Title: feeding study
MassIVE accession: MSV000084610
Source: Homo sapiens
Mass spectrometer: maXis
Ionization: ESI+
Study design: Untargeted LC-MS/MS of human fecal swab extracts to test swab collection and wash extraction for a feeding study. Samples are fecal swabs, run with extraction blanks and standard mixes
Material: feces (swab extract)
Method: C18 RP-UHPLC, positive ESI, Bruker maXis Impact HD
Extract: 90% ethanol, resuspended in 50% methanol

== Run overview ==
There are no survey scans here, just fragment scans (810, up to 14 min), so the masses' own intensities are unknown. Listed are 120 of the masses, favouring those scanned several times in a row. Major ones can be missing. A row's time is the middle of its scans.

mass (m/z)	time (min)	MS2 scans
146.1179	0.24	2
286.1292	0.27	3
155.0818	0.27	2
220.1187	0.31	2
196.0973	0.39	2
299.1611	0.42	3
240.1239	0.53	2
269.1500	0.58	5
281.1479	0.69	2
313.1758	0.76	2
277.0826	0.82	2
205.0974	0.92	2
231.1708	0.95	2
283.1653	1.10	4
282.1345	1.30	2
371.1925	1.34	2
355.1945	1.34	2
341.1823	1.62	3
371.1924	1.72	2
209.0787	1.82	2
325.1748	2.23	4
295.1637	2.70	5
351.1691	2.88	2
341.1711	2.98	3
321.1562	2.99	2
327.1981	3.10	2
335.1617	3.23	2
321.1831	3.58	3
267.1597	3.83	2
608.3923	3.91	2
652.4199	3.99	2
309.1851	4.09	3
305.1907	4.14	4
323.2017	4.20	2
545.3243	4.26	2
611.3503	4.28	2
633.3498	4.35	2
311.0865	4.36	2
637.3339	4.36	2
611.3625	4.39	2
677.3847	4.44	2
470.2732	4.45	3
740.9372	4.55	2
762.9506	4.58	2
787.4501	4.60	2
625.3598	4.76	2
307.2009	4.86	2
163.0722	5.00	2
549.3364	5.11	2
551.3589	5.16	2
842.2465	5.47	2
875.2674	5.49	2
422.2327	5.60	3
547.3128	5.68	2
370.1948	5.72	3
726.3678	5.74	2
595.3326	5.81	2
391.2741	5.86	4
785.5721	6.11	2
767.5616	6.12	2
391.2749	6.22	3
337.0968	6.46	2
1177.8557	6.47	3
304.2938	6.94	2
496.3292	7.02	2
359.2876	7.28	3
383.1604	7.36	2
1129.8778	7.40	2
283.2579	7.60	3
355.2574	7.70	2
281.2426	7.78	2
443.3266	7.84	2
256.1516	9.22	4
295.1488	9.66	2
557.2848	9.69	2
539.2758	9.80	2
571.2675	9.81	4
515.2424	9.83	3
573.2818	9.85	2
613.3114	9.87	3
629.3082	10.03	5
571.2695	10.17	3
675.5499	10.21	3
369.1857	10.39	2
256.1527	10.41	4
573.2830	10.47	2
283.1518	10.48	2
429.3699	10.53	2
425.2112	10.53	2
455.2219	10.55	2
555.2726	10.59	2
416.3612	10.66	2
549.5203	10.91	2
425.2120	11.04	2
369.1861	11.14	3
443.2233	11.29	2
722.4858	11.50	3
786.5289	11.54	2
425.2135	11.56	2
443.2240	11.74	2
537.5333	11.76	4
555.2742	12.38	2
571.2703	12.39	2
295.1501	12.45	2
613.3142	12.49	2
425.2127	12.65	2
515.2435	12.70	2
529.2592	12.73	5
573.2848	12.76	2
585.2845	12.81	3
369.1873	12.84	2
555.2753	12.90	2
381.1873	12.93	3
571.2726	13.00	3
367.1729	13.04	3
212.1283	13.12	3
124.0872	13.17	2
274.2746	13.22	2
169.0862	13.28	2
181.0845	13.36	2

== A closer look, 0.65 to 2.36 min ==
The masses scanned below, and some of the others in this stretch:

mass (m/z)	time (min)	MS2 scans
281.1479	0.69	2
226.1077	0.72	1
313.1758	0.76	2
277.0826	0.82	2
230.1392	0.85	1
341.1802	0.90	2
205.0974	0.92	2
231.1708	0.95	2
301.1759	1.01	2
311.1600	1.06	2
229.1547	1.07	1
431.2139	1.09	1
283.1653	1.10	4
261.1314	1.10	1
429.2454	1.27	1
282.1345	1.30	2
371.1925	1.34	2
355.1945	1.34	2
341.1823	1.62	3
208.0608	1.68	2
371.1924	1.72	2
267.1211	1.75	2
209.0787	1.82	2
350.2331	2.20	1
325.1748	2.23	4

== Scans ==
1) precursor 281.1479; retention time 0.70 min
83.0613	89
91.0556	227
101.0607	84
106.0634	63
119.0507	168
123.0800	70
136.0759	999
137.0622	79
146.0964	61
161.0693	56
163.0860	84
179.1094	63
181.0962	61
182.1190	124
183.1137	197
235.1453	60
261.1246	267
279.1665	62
C14H21N2O4+; most likely C14H20N2O4 as [M+H]+. No structure assigned. Likely class: Carboxylic acids and derivatives.
Peak assignments:
  83.0613 C4H7N2+
  91.0556 C7H7+
  101.0607 C5H9O2+
  119.0507 C8H7O+
  136.0759 C8H10NO+
  146.0964 C10H12N+
  161.0693 C9H9N2O+
  163.0860 C9H11N2O+
  181.0962 C9H13N2O2+
  182.1190 C10H16NO2+ (loss of C4H5NO2)
  183.1137 C9H15N2O2+ (loss of C5H6O2)
  235.1453 C13H19N2O2+ (loss of CH2O2)

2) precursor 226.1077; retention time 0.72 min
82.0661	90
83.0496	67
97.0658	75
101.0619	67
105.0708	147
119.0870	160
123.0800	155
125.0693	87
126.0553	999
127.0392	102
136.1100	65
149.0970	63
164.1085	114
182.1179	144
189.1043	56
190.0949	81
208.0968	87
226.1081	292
Best ion formula, uncertain: C11H16NO4+.
Peak assignments:
  82.0661 C5H8N+
  83.0496 C5H7O+
  97.0658 C6H9O+
  105.0708 C8H9+
  119.0870 C9H11+
  126.0553 C6H8NO2+
  127.0392 C6H7O3+ (loss of C5H9NO)
  149.0970 C10H13O+ (loss of CH3NO3)
  164.1085 C10H14NO+ (loss of CH2O3)
  182.1179 C10H16NO2+ (loss of CO2)
  208.0968 C11H14NO3+ (loss of H2O)
  226.1081 precursor

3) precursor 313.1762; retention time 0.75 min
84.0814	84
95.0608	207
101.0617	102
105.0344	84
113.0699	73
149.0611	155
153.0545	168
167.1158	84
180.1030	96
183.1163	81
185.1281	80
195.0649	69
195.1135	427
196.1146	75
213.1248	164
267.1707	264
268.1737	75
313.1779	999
Mass differences fit CH2O2 to 267.1707. Ranked ion formulas (unconfirmed): C15H25N2O5+ 0.86. If right, neutral C15H24N2O5, [M+H]+. Under C15H25N2O5+: assigned product ions: 267.1707 C14H23N2O3+, 213.1248 C10H17N2O3+, 195.1135 C10H15N2O2+, 195.0649 C10H11O4+, 185.1281 C9H17N2O2+, 183.1163 C14H15+, 180.1030 C10H14NO2+, 153.0545 C8H9O3+, 149.0611 C9H9O2+, 113.0699 C5H9N2O+, 105.0344 C7H5O+, 95.0608 C5H7N2+, 84.0814 C5H10N+. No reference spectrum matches.

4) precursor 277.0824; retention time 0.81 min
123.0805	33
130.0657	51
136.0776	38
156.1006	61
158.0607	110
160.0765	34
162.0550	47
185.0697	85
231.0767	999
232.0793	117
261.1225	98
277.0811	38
C13H13N2O5+; most likely C13H12N2O5 as [M+H]+. No structure assigned.
Peak assignments:
  130.0657 C9H8N+
  158.0607 C10H8NO+
  162.0550 C9H8NO2+
  185.0697 C11H9N2O+ (loss of C2H4O4)
  231.0767 C12H11N2O3+ (loss of CH2O2)
  277.0811 precursor

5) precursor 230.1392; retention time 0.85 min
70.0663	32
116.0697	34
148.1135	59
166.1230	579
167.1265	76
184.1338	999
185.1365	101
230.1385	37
C11H20NO4+; most likely C11H19NO4 as [M+H]+. No structure assigned. Likely class: Carboxylic acids and derivatives.
Peak assignments:
  148.1135 C10H14N+
  166.1230 C10H16NO+ (loss of CH2O2 + H2O)
  184.1338 C10H18NO2+ (loss of CH2O2)
  230.1385 precursor

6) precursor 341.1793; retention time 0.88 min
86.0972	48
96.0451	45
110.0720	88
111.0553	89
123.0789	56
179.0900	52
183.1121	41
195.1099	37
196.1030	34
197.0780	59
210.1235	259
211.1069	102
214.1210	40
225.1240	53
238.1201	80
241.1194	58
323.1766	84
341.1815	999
Small ions: 86.0972 C5H12N+. Formula: undetermined. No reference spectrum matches.

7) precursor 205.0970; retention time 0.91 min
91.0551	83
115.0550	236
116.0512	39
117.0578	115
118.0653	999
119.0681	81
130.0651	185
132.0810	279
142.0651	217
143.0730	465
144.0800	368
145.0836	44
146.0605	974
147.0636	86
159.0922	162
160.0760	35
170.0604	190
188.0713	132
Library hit: Tryptophan; C11H12N2O2; [M+H]+; NC(Cc1c[nH]c2ccccc12)C(=O)O. Belongs to Organoheterocyclic compounds > Indoles and derivatives.
Peak assignments:
  91.0551 C7H7+
  115.0550 C9H7+ (loss of C2H6N2O2)
  118.0653 C8H8N+ from *c1c[nH]c2ccccc12
  130.0651 C9H8N+ indolylmethyl (quinolinium)
  132.0810 C9H10N+ from *Cc1c[nH]c2ccccc12
  142.0651 C10H8N+ (loss of CH5NO2)
  144.0800 C10H10N+ (loss of CH3NO2)
  146.0605 C9H8NO+ (loss of C2H5NO)
  159.0922 C10H11N2+ tryptophan immonium
  170.0604 C11H8NO+ (loss of H2O + NH3)
  188.0713 C11H10NO2+ (loss of NH3)

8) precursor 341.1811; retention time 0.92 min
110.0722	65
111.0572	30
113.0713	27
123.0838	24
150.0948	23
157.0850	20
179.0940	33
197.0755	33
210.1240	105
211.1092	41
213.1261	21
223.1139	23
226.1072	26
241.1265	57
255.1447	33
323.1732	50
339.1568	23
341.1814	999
Small ions: 113.0713 C5H9N2O+. Formula: undetermined. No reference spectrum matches.

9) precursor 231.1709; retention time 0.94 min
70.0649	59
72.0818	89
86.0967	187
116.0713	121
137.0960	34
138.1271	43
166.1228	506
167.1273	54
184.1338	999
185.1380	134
C11H23N2O3+; most likely C11H22N2O3 as [M+H]+. No structure assigned. Likely class: Carboxylic acids and derivatives. A better scan would help confirm this.
Peak assignments:
  70.0649 C4H8N+
  72.0818 C4H10N+
  86.0967 C5H12N+
  116.0713 C5H10NO2+
  138.1271 C9H16N+ (loss of C2H7NO3)
  166.1228 C10H16NO+
  184.1338 C10H18NO2+ (loss of CH5NO)

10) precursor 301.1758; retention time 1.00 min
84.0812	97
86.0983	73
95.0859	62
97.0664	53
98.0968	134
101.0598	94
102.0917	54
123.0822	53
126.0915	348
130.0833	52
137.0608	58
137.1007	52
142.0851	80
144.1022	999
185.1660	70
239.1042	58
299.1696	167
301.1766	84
Best ion formula, uncertain: C14H25N2O5+.
Peak assignments:
  84.0812 C5H10N+
  95.0859 C7H11+
  97.0664 C6H9O+
  98.0968 C6H12N+
  101.0598 C5H9O2+
  102.0917 C5H12NO+
  126.0915 C7H12NO+
  137.0608 C8H9O2+
  142.0851 C7H12NO2+
  144.1022 C7H14NO2+
  185.1660 C10H21N2O+
  239.1042 C11H15N2O4+

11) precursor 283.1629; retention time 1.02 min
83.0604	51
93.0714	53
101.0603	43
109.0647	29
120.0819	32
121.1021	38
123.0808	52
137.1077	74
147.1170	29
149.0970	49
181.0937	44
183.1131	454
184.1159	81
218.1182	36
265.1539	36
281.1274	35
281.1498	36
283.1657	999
Ranked ion formulas (unconfirmed): C14H23N2O4+ 0.57. If right, neutral C14H22N2O4, [M+H]+. Under C14H23N2O4+: fragments: 265.1539 C14H21N2O3+, 218.1182 C13H16NO2+, 183.1131 C9H15N2O2+, 149.0970 C10H13O+, 147.1170 C11H15+, 137.1077 C8H13N2+, 121.1021 C9H13+, 120.0819 C8H10N+, 109.0647 C7H9O+, 101.0603 C5H9O2+, 93.0714 C7H9+, 83.0604 C4H7N2+. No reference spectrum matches.

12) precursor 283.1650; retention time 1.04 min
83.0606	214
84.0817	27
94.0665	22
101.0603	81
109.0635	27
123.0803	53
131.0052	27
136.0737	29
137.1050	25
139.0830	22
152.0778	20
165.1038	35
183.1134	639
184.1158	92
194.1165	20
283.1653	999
Ranked ion formulas (unconfirmed): C14H23N2O4+ 0.75. If right, neutral C14H22N2O4, [M+H]+. Under C14H23N2O4+: fragments: 183.1134 C9H15N2O2+, 165.1038 C9H13N2O+, 109.0635 C7H9O+, 101.0603 C5H9O2+, 84.0817 C5H10N+, 83.0606 C4H7N2+. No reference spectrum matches.

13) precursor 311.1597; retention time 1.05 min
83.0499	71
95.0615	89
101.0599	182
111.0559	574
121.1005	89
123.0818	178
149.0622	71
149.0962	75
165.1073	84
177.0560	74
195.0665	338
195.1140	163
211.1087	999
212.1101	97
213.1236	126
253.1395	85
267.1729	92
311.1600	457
Best ion formula, uncertain: C15H23N2O5+. This spectrum alone may not be enough to confirm it.
Peak assignments:
  83.0499 C5H7O+
  95.0615 C5H7N2+
  101.0599 C5H9O2+
  111.0559 C5H7N2O+
  121.1005 C9H13+
  149.0962 C10H13O+
  177.0560 C10H9O3+
  195.0665 C10H11O4+
  195.1140 C10H15N2O2+
  211.1087 C10H15N2O3+
  213.1236 C10H17N2O3+ (loss of C5H6O2)
  267.1729 C14H23N2O3+ (loss of CO2)
  311.1600 precursor

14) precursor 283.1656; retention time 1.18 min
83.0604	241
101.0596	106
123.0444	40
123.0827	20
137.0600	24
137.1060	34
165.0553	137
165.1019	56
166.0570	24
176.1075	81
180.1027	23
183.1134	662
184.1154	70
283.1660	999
Best formula C14H22N2O4 as [M+H]+; not identified further.
Peak assignments:
  83.0604 C4H7N2+
  101.0596 C5H9O2+
  123.0444 C7H7O2+
  137.1060 C8H13N2+
  165.0553 C9H9O3+
  165.1019 C9H13N2O+
  176.1075 C11H14NO+
  183.1134 C9H15N2O2+
  283.1660 precursor

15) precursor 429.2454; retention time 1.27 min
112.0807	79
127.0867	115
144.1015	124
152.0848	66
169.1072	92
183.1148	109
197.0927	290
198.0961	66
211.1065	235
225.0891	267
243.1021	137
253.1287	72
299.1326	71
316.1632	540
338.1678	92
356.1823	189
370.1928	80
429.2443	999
Formula: undetermined. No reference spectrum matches.

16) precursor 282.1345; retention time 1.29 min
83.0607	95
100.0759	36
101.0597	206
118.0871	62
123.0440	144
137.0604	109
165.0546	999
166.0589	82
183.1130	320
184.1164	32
Ion formula C14H20NO5+; adduct and structure open.
Peak assignments:
  101.0597 C5H9O2+
  118.0871 C5H12NO2+
  123.0440 C7H7O2+
  137.0604 C8H9O2+
  165.0546 C9H9O3+

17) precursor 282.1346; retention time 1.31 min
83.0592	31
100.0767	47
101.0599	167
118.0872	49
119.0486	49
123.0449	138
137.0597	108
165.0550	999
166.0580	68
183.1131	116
Ion formula C14H20NO5+; adduct and structure open.
Peak assignments:
  100.0767 C5H10NO+
  101.0599 C5H9O2+
  118.0872 C5H12NO2+
  119.0486 C8H7O+
  123.0449 C7H7O2+
  137.0597 C8H9O2+
  165.0550 C9H9O3+

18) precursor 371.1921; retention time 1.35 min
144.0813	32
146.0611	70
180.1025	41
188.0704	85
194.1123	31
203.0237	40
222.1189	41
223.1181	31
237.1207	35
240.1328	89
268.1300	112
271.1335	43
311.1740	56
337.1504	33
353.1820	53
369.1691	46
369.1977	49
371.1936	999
Mass differences fit H2O to 353.1820. Small ions: 144.0813 C10H10N+. Ranked ion formulas (unconfirmed): C16H27N4O6+ 0.21. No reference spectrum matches.

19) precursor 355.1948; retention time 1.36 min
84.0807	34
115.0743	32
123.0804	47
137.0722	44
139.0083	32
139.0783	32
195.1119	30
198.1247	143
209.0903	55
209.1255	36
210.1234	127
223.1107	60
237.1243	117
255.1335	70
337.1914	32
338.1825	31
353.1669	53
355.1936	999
Small ions: 84.0807 C5H10N+. Possible markers: 84.0807 (lysine or pipecolate immonium). Formula: undetermined. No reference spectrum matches.

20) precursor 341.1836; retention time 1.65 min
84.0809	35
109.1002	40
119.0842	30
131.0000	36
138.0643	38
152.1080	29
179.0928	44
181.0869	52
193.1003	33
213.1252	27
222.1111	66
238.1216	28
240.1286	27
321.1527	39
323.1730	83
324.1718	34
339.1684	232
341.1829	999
Mass differences fit H2O to 323.1730. Small ions: 84.0809 C5H10N+. Possible markers: 84.0809 (lysine or pipecolate immonium). Ranked ion formulas (unconfirmed): C18H26N2NaO3+ 0.08. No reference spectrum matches.

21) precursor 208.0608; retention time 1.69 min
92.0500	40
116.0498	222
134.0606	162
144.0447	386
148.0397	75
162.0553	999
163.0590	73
C10H10NO4+; most likely C10H9NO4 as [M+H]+. No structure assigned. Likely class: Indoles and derivatives.
Peak assignments:
  116.0498 C8H6N+ (loss of C2H4O4)
  134.0606 C8H8NO+ (loss of C2H2O3)
  144.0447 C9H6NO+ (loss of CH2O2 + H2O)
  148.0397 C8H6NO2+ (loss of C2H4O2)
  162.0553 C9H8NO2+ (loss of CH2O2)
Possible structures for C10H9NO4 [M+H]+ (probability):
  2-(7-hydroxy-2-oxo-1,3-dihydroindol-3-yl)acetic acid, O=C(O)CC1C(=O)Nc2c(O)cccc21 14%
  2-(6-hydroxy-2-oxo-1,3-dihydroindol-3-yl)acetic acid, O=C(O)CC1C(=O)Nc2cc(O)ccc21 5%
  2-(5-hydroxy-2-oxo-1,3-dihydroindol-3-yl)acetic acid, O=C(O)CC1C(=O)Nc2ccc(O)cc21 (in silico) 3%
  not listed 78%

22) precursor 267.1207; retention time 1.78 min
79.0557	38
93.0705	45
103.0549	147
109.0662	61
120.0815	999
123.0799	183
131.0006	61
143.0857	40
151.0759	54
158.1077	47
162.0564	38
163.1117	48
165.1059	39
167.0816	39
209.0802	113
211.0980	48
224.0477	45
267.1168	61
Small ions: 120.0815 C8H10N+, 109.0662 C7H9O+, 103.0549 C8H7+. Possible markers: 120.0815 (phenylalanine immonium). Formula: undetermined. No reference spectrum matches.

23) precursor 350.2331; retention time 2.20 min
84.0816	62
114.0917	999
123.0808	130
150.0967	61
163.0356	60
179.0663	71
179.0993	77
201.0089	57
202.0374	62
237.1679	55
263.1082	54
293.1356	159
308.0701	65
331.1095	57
Best ion formula, uncertain: C20H32NO4+.
Peak assignments:
  84.0816 C5H10N+
  114.0917 C6H12NO+

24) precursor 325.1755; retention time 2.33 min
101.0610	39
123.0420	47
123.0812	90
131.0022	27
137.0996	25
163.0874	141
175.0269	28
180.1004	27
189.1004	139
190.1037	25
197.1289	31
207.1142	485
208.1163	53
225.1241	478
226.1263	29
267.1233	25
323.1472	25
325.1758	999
Small ions: 101.0610 C5H9O2+. Ranked ion formulas (unconfirmed): C16H25N2O5+ 0.27. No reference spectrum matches.

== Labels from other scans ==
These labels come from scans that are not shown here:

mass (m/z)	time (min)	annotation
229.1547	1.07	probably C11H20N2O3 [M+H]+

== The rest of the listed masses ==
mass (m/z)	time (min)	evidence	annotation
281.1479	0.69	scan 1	probably C14H20N2O4 [M+H]+
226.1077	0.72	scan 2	tentatively C11H16NO4+
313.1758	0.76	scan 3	no label
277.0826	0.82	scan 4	probably C13H12N2O5 [M+H]+
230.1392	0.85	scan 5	probably C11H19NO4 [M+H]+
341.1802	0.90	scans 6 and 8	no label
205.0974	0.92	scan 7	putatively Tryptophan, C11H12N2O2 [M+H]+
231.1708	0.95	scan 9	probably C11H22N2O3 [M+H]+
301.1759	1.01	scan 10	tentatively C14H25N2O5+
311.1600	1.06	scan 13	tentatively C15H23N2O5+
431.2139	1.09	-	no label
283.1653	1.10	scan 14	probably C14H22N2O4 [M+H]+
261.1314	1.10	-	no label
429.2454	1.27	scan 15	no label
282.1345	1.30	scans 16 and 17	C14H20NO5+
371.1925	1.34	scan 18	no label
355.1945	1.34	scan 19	no label
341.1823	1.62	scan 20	no label
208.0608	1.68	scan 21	probably C10H9NO4 [M+H]+
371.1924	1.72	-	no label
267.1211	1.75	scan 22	no label
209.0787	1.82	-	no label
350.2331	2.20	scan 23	tentatively C20H32NO4+
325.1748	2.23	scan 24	no label